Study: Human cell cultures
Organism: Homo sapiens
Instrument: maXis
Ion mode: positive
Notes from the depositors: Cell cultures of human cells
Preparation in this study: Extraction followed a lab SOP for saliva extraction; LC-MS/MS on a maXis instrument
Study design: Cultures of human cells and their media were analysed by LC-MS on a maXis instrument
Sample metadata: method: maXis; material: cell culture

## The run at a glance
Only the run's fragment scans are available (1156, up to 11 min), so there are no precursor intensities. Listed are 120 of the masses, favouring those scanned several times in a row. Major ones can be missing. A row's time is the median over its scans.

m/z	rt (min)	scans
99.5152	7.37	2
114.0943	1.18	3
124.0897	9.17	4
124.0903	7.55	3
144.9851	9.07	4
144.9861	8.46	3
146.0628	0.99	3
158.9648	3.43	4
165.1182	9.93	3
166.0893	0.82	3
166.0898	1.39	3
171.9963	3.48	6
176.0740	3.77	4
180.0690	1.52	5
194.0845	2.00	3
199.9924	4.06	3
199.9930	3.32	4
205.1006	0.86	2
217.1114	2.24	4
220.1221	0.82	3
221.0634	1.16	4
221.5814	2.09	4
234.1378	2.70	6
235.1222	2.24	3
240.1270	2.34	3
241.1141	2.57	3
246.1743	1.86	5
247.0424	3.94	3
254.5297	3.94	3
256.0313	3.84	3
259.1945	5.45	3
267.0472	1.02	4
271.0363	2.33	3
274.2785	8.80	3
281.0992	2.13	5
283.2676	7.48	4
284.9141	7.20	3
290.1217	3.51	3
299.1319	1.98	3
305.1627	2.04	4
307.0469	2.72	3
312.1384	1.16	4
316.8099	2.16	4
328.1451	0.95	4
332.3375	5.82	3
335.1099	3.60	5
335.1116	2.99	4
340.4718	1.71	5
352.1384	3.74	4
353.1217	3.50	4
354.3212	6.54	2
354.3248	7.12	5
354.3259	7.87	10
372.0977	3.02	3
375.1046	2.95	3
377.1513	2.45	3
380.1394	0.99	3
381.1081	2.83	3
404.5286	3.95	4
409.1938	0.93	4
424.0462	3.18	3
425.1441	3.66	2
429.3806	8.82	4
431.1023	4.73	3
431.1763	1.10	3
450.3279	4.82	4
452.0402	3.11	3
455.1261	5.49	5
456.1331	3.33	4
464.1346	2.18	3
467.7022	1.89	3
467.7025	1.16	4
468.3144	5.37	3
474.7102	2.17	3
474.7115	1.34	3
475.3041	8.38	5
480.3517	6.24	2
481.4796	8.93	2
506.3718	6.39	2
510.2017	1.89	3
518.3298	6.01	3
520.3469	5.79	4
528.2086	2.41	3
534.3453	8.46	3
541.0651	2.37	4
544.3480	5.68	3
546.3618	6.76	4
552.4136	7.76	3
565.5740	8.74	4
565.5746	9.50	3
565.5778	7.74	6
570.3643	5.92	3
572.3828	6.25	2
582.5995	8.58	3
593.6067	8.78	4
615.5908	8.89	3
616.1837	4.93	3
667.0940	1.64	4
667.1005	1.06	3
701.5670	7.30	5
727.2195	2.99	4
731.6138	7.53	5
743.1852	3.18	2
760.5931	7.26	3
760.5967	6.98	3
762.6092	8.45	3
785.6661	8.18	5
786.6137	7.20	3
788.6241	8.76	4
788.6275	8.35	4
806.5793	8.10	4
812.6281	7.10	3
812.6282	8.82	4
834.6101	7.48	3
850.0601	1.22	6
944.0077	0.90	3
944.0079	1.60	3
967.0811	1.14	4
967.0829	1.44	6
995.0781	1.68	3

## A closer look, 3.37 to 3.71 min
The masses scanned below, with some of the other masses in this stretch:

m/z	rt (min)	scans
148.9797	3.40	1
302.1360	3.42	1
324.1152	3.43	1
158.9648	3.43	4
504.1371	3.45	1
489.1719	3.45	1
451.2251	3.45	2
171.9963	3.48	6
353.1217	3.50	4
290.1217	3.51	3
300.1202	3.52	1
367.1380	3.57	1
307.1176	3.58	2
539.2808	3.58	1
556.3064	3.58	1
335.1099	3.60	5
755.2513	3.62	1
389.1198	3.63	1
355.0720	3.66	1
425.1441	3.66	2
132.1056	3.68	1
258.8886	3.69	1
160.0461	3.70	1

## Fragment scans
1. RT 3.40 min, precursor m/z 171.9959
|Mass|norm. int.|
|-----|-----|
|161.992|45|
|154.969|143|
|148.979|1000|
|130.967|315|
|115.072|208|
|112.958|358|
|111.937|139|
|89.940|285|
Likely inorganic or metal-containing ion. A better scan would help confirm this.

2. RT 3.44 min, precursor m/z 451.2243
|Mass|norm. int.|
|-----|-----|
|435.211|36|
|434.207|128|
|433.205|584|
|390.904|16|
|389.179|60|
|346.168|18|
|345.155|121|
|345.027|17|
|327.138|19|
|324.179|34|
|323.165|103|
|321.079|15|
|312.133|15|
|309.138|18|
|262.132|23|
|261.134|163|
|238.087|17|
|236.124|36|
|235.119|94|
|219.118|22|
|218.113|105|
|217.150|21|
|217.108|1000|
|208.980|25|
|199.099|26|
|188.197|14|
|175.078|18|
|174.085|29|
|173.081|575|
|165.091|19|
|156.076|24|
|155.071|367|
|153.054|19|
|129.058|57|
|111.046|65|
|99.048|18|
Tentative composition C20H35O11+. A better scan would help confirm this.
Annotated peaks: m/z 433.205 C20H33O10+ (loss of H2O); m/z 389.179 C18H29O9+ (loss of C2H6O2); m/z 345.155 C16H25O8+; m/z 261.134 C12H21O6+; m/z 235.119 C10H19O6+; m/z 217.108 C10H17O5+; m/z 173.081 C8H13O4+; m/z 155.071 C8H11O3+; m/z 111.046 C6H7O2+

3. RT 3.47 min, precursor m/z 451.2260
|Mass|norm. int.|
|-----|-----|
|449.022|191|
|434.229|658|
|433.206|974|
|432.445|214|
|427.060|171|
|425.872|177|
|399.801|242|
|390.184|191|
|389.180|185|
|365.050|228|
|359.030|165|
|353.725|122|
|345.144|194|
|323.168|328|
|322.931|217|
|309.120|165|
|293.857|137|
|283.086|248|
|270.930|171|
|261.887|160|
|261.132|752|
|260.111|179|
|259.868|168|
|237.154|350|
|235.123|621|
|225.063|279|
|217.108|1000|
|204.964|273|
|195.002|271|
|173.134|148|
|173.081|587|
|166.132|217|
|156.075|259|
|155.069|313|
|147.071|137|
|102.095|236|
Tentative composition C20H35O11+. A better scan would help confirm this. Some main peaks are unassigned, so the spectrum may be mixed.

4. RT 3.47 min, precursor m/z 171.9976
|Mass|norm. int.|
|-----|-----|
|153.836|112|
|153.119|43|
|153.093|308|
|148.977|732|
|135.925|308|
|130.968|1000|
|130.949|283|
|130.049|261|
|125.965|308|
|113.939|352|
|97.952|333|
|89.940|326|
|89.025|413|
Likely inorganic or metal-containing ion. A better scan would help confirm this.

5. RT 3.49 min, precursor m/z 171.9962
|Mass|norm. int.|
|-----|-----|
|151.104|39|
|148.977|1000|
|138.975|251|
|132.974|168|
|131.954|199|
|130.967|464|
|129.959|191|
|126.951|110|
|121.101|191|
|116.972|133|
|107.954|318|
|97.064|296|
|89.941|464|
Likely inorganic or metal-containing ion. A better scan would help confirm this.

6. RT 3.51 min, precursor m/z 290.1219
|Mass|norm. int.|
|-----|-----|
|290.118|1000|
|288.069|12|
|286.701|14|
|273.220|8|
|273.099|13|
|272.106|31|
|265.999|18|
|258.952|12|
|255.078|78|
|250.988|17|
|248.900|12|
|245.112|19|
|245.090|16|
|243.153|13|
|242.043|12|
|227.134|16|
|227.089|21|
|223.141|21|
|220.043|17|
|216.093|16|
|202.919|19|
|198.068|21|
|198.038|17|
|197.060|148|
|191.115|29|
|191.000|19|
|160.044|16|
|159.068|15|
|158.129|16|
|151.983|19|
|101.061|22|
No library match. Ranked ion formulas (unconfirmed): C11H20N3O4S+, score 0.09.

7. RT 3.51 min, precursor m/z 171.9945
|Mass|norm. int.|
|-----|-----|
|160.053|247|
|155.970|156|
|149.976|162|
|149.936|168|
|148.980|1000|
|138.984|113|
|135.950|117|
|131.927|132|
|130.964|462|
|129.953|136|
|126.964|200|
Likely inorganic or metal-containing ion. A better scan would help confirm this.

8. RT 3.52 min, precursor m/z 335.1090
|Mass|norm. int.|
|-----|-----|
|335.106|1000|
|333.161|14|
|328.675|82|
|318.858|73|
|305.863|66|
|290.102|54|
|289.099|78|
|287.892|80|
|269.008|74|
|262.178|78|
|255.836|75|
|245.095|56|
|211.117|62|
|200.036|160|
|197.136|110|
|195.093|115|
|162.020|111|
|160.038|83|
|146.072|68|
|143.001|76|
Tentative composition C16H19N2O4S+. A better scan would help confirm this.

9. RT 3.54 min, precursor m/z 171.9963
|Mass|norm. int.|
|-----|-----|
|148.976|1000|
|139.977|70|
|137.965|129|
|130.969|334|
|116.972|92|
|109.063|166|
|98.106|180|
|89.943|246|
Likely inorganic or metal-containing ion.

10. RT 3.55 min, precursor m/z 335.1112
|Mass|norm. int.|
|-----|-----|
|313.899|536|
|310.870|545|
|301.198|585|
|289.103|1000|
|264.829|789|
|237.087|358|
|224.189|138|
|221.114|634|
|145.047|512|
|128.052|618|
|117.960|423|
Composition C16H19N2O4S+; not identified further. A better scan would help confirm this.

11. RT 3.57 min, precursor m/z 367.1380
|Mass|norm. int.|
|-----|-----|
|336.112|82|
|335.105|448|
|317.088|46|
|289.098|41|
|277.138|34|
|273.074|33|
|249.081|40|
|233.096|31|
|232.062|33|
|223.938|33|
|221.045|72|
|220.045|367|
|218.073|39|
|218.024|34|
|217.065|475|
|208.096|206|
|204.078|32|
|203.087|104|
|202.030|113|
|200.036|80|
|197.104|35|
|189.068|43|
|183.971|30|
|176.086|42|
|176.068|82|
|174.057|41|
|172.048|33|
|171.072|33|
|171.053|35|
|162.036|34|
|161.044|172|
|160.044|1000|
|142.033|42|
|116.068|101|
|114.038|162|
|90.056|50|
[M+H]+ of C17H22N2O5S; best candidate, uncertain: COC(=O)C(NC(=O)Cc1ccccc1)C1NC(C(=O)O)C(C)(C)S1.
Annotated peaks: m/z 335.105 C16H19N2O4S+ (loss of CH4O); m/z 249.081 C10H17O5S+; m/z 220.045 C11H10NO2S+; m/z 208.096 C11H14NO3+; m/z 174.057 C10H8NO2+; m/z 160.044 C6H10NO2S+; m/z 142.033 C6H8NOS+; m/z 114.038 C5H8NS+; m/z 90.056 C3H8NO2+
Chance of each structure for C17H22N2O5S [M+H]+: COC(=O)C(NC(=O)Cc1ccccc1)C1NC(C(=O)O)C(C)(C)S1 0.69; other 0.31

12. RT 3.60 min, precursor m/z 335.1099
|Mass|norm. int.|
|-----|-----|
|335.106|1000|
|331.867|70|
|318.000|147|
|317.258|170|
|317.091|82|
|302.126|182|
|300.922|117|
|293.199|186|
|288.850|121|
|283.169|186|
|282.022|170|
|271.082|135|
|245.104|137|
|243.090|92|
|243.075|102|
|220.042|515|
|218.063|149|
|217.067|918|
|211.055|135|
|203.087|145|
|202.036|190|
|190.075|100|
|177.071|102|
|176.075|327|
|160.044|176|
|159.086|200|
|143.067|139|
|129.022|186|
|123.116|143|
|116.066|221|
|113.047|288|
Tentatively Penicillin G, CC1(C)SC2C(NC(=O)Cc3ccccc3)C(=O)N2C1C(=O)O or a related isomer (C16H18N2O4S, [M+H]+).
Annotated peaks: m/z 335.106 C16H19N2O4S+ (precursor); m/z 243.075 C13H11N2O3+ (loss of C3H8OS); m/z 217.067 C8H13N2O3S+; m/z 211.055 C9H11N2O2S+; m/z 203.087 C8H15N2O2S+; m/z 176.075 C7H14NO2S+; m/z 160.044 C6H10NO2S+; m/z 159.086 C8H15OS+; m/z 123.116 C9H15+

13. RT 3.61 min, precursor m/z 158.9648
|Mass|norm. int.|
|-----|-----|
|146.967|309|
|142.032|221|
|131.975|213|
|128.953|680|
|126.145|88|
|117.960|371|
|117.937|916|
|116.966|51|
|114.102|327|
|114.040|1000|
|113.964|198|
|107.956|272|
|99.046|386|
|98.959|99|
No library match. No formula scored well. Neutral losses: CH2O to 128.953.

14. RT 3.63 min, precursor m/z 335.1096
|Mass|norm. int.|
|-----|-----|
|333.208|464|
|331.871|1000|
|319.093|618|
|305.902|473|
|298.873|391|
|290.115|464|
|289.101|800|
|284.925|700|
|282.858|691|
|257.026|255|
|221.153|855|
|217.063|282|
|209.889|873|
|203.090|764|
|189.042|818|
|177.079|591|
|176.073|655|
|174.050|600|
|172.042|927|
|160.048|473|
Tentative composition C16H19N2O4S+. A better scan would help confirm this.

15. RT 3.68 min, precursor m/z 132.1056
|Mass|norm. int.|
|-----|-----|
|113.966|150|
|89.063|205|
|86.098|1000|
Ion C6H14NO2+, likely [M+H]+ of C6H13NO2; structure open.
Annotated peaks: m/z 86.098 C5H12N+ (loss of CH2O2)
Chance of each structure for C6H13NO2 [M+H]+: Isoleucine, CCC(C)C(N)C(=O)O 0.09; Leucine, CC(C)CC(N)C(=O)O 0.05; other 0.86

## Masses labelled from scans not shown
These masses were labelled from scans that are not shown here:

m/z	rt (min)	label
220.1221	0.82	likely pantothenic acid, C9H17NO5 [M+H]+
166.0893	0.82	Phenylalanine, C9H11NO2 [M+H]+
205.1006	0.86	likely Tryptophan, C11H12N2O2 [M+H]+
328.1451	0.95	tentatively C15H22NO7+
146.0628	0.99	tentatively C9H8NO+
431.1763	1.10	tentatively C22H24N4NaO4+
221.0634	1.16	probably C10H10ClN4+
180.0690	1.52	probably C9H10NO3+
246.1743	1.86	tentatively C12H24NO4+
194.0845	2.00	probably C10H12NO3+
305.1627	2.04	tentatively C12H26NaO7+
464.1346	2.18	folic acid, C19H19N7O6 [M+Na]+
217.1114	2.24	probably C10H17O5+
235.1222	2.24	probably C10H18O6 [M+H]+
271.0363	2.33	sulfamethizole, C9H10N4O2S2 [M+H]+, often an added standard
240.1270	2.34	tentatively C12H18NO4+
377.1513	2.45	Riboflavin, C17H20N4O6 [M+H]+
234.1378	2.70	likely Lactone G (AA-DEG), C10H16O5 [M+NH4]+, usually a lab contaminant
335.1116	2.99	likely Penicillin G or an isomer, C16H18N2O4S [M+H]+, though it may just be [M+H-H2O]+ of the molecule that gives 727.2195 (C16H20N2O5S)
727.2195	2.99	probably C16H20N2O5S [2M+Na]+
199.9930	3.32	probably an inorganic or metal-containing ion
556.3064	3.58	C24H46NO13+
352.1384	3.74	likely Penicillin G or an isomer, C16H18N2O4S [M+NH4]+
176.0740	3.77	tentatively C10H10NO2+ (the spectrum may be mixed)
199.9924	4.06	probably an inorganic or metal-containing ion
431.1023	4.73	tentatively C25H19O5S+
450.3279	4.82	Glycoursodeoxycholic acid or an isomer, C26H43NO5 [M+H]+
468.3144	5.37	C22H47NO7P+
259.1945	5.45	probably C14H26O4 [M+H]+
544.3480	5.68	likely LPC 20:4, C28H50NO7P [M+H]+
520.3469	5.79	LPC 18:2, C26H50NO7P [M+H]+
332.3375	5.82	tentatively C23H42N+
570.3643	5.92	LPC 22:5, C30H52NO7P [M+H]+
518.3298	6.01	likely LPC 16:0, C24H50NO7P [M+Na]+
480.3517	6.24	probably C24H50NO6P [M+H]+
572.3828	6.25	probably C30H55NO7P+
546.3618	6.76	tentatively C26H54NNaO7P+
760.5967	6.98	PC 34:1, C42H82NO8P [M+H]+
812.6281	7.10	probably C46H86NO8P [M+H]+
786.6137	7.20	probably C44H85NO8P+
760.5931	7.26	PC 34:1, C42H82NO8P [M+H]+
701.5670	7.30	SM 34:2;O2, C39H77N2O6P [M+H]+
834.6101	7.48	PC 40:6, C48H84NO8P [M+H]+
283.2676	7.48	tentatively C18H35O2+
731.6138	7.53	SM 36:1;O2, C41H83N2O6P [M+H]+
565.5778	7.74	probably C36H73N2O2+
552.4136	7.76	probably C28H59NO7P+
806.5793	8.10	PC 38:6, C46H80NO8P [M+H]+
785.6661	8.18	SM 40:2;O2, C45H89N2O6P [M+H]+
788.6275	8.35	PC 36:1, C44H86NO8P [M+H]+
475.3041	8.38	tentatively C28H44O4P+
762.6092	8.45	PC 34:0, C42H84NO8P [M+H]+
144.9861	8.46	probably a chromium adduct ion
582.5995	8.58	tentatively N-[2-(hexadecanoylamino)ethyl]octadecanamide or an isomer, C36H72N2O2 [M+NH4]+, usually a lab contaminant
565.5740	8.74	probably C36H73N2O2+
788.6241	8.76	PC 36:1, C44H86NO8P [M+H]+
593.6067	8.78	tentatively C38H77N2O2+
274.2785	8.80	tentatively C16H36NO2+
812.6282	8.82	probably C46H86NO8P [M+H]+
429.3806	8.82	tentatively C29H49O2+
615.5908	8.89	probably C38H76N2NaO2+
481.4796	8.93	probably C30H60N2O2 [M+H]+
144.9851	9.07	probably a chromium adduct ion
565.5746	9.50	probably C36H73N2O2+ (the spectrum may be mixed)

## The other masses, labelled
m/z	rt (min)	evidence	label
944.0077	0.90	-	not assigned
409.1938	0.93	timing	probably [2M+H]+ of the molecule that gives 205.1006 (likely Tryptophan)
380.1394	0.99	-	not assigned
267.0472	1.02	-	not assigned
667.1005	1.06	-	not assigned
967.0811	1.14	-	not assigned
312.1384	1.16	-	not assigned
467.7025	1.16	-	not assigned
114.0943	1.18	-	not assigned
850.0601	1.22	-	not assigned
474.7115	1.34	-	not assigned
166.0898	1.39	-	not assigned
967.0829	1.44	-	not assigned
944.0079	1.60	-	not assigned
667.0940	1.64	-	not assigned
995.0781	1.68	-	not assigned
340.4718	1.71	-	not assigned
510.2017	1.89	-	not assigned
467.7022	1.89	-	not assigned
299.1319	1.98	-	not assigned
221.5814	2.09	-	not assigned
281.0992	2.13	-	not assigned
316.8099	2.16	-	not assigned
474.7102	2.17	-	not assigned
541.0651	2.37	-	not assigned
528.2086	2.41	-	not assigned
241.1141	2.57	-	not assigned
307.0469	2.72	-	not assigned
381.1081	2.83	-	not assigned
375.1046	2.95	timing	probably [M+Na]+ of the molecule that gives 727.2195 (C16H20N2O5S)
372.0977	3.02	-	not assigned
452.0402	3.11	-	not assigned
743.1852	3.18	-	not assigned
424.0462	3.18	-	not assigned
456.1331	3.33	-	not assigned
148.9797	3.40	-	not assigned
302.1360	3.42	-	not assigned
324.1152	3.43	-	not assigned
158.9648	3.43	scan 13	not assigned
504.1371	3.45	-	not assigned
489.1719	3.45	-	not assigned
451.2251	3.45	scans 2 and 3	tentatively C20H35O11+
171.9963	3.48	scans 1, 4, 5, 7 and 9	probably an inorganic or metal-containing ion
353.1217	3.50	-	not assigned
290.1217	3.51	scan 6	not assigned
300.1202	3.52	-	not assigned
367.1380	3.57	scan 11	tentatively COC(=O)C(NC(=O)Cc1ccccc1)C1NC(C(=O)O)C(C)(C)S1, C17H22N2O5S [M+H]+
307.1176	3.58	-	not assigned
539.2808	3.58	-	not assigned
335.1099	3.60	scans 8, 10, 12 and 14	tentatively Penicillin G or an isomer, C16H18N2O4S [M+H]+
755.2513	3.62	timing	probably [2M+Na]+ of the molecule that gives 367.1380 (C17H22N2O5S)
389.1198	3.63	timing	probably [M+Na]+ of the molecule that gives 367.1380 (C17H22N2O5S)
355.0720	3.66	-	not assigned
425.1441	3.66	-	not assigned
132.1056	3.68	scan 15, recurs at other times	probably C6H13NO2 [M+H]+ (perhaps background, or a peak's tail)
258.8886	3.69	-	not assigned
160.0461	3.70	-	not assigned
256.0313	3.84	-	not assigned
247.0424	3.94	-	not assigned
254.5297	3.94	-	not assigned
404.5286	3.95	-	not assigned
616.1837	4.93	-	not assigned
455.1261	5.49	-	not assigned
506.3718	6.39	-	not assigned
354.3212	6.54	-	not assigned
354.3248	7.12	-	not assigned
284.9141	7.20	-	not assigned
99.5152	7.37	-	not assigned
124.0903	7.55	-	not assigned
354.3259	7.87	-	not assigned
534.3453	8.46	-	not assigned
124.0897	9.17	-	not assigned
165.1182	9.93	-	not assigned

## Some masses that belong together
- At 0.86 min, 2 masses probably come from one molecule, likely Tryptophan (C11H12N2O2): 205.1006 [M+H]+ and 409.1938 [2M+H]+.
- At 2.99 min, 2 masses probably come from one molecule, C16H20N2O5S: 727.2195 [2M+Na]+ and 375.1046 [M+Na]+.
- At 3.57 min, 3 masses probably come from one molecule, tentatively COC(=O)C(NC(=O)Cc1ccccc1)C1NC(C(=O)O)C(C)(C)S1 (C17H22N2O5S): 367.1380 [M+H]+, 389.1198 [M+Na]+ and 755.2513 [2M+Na]+.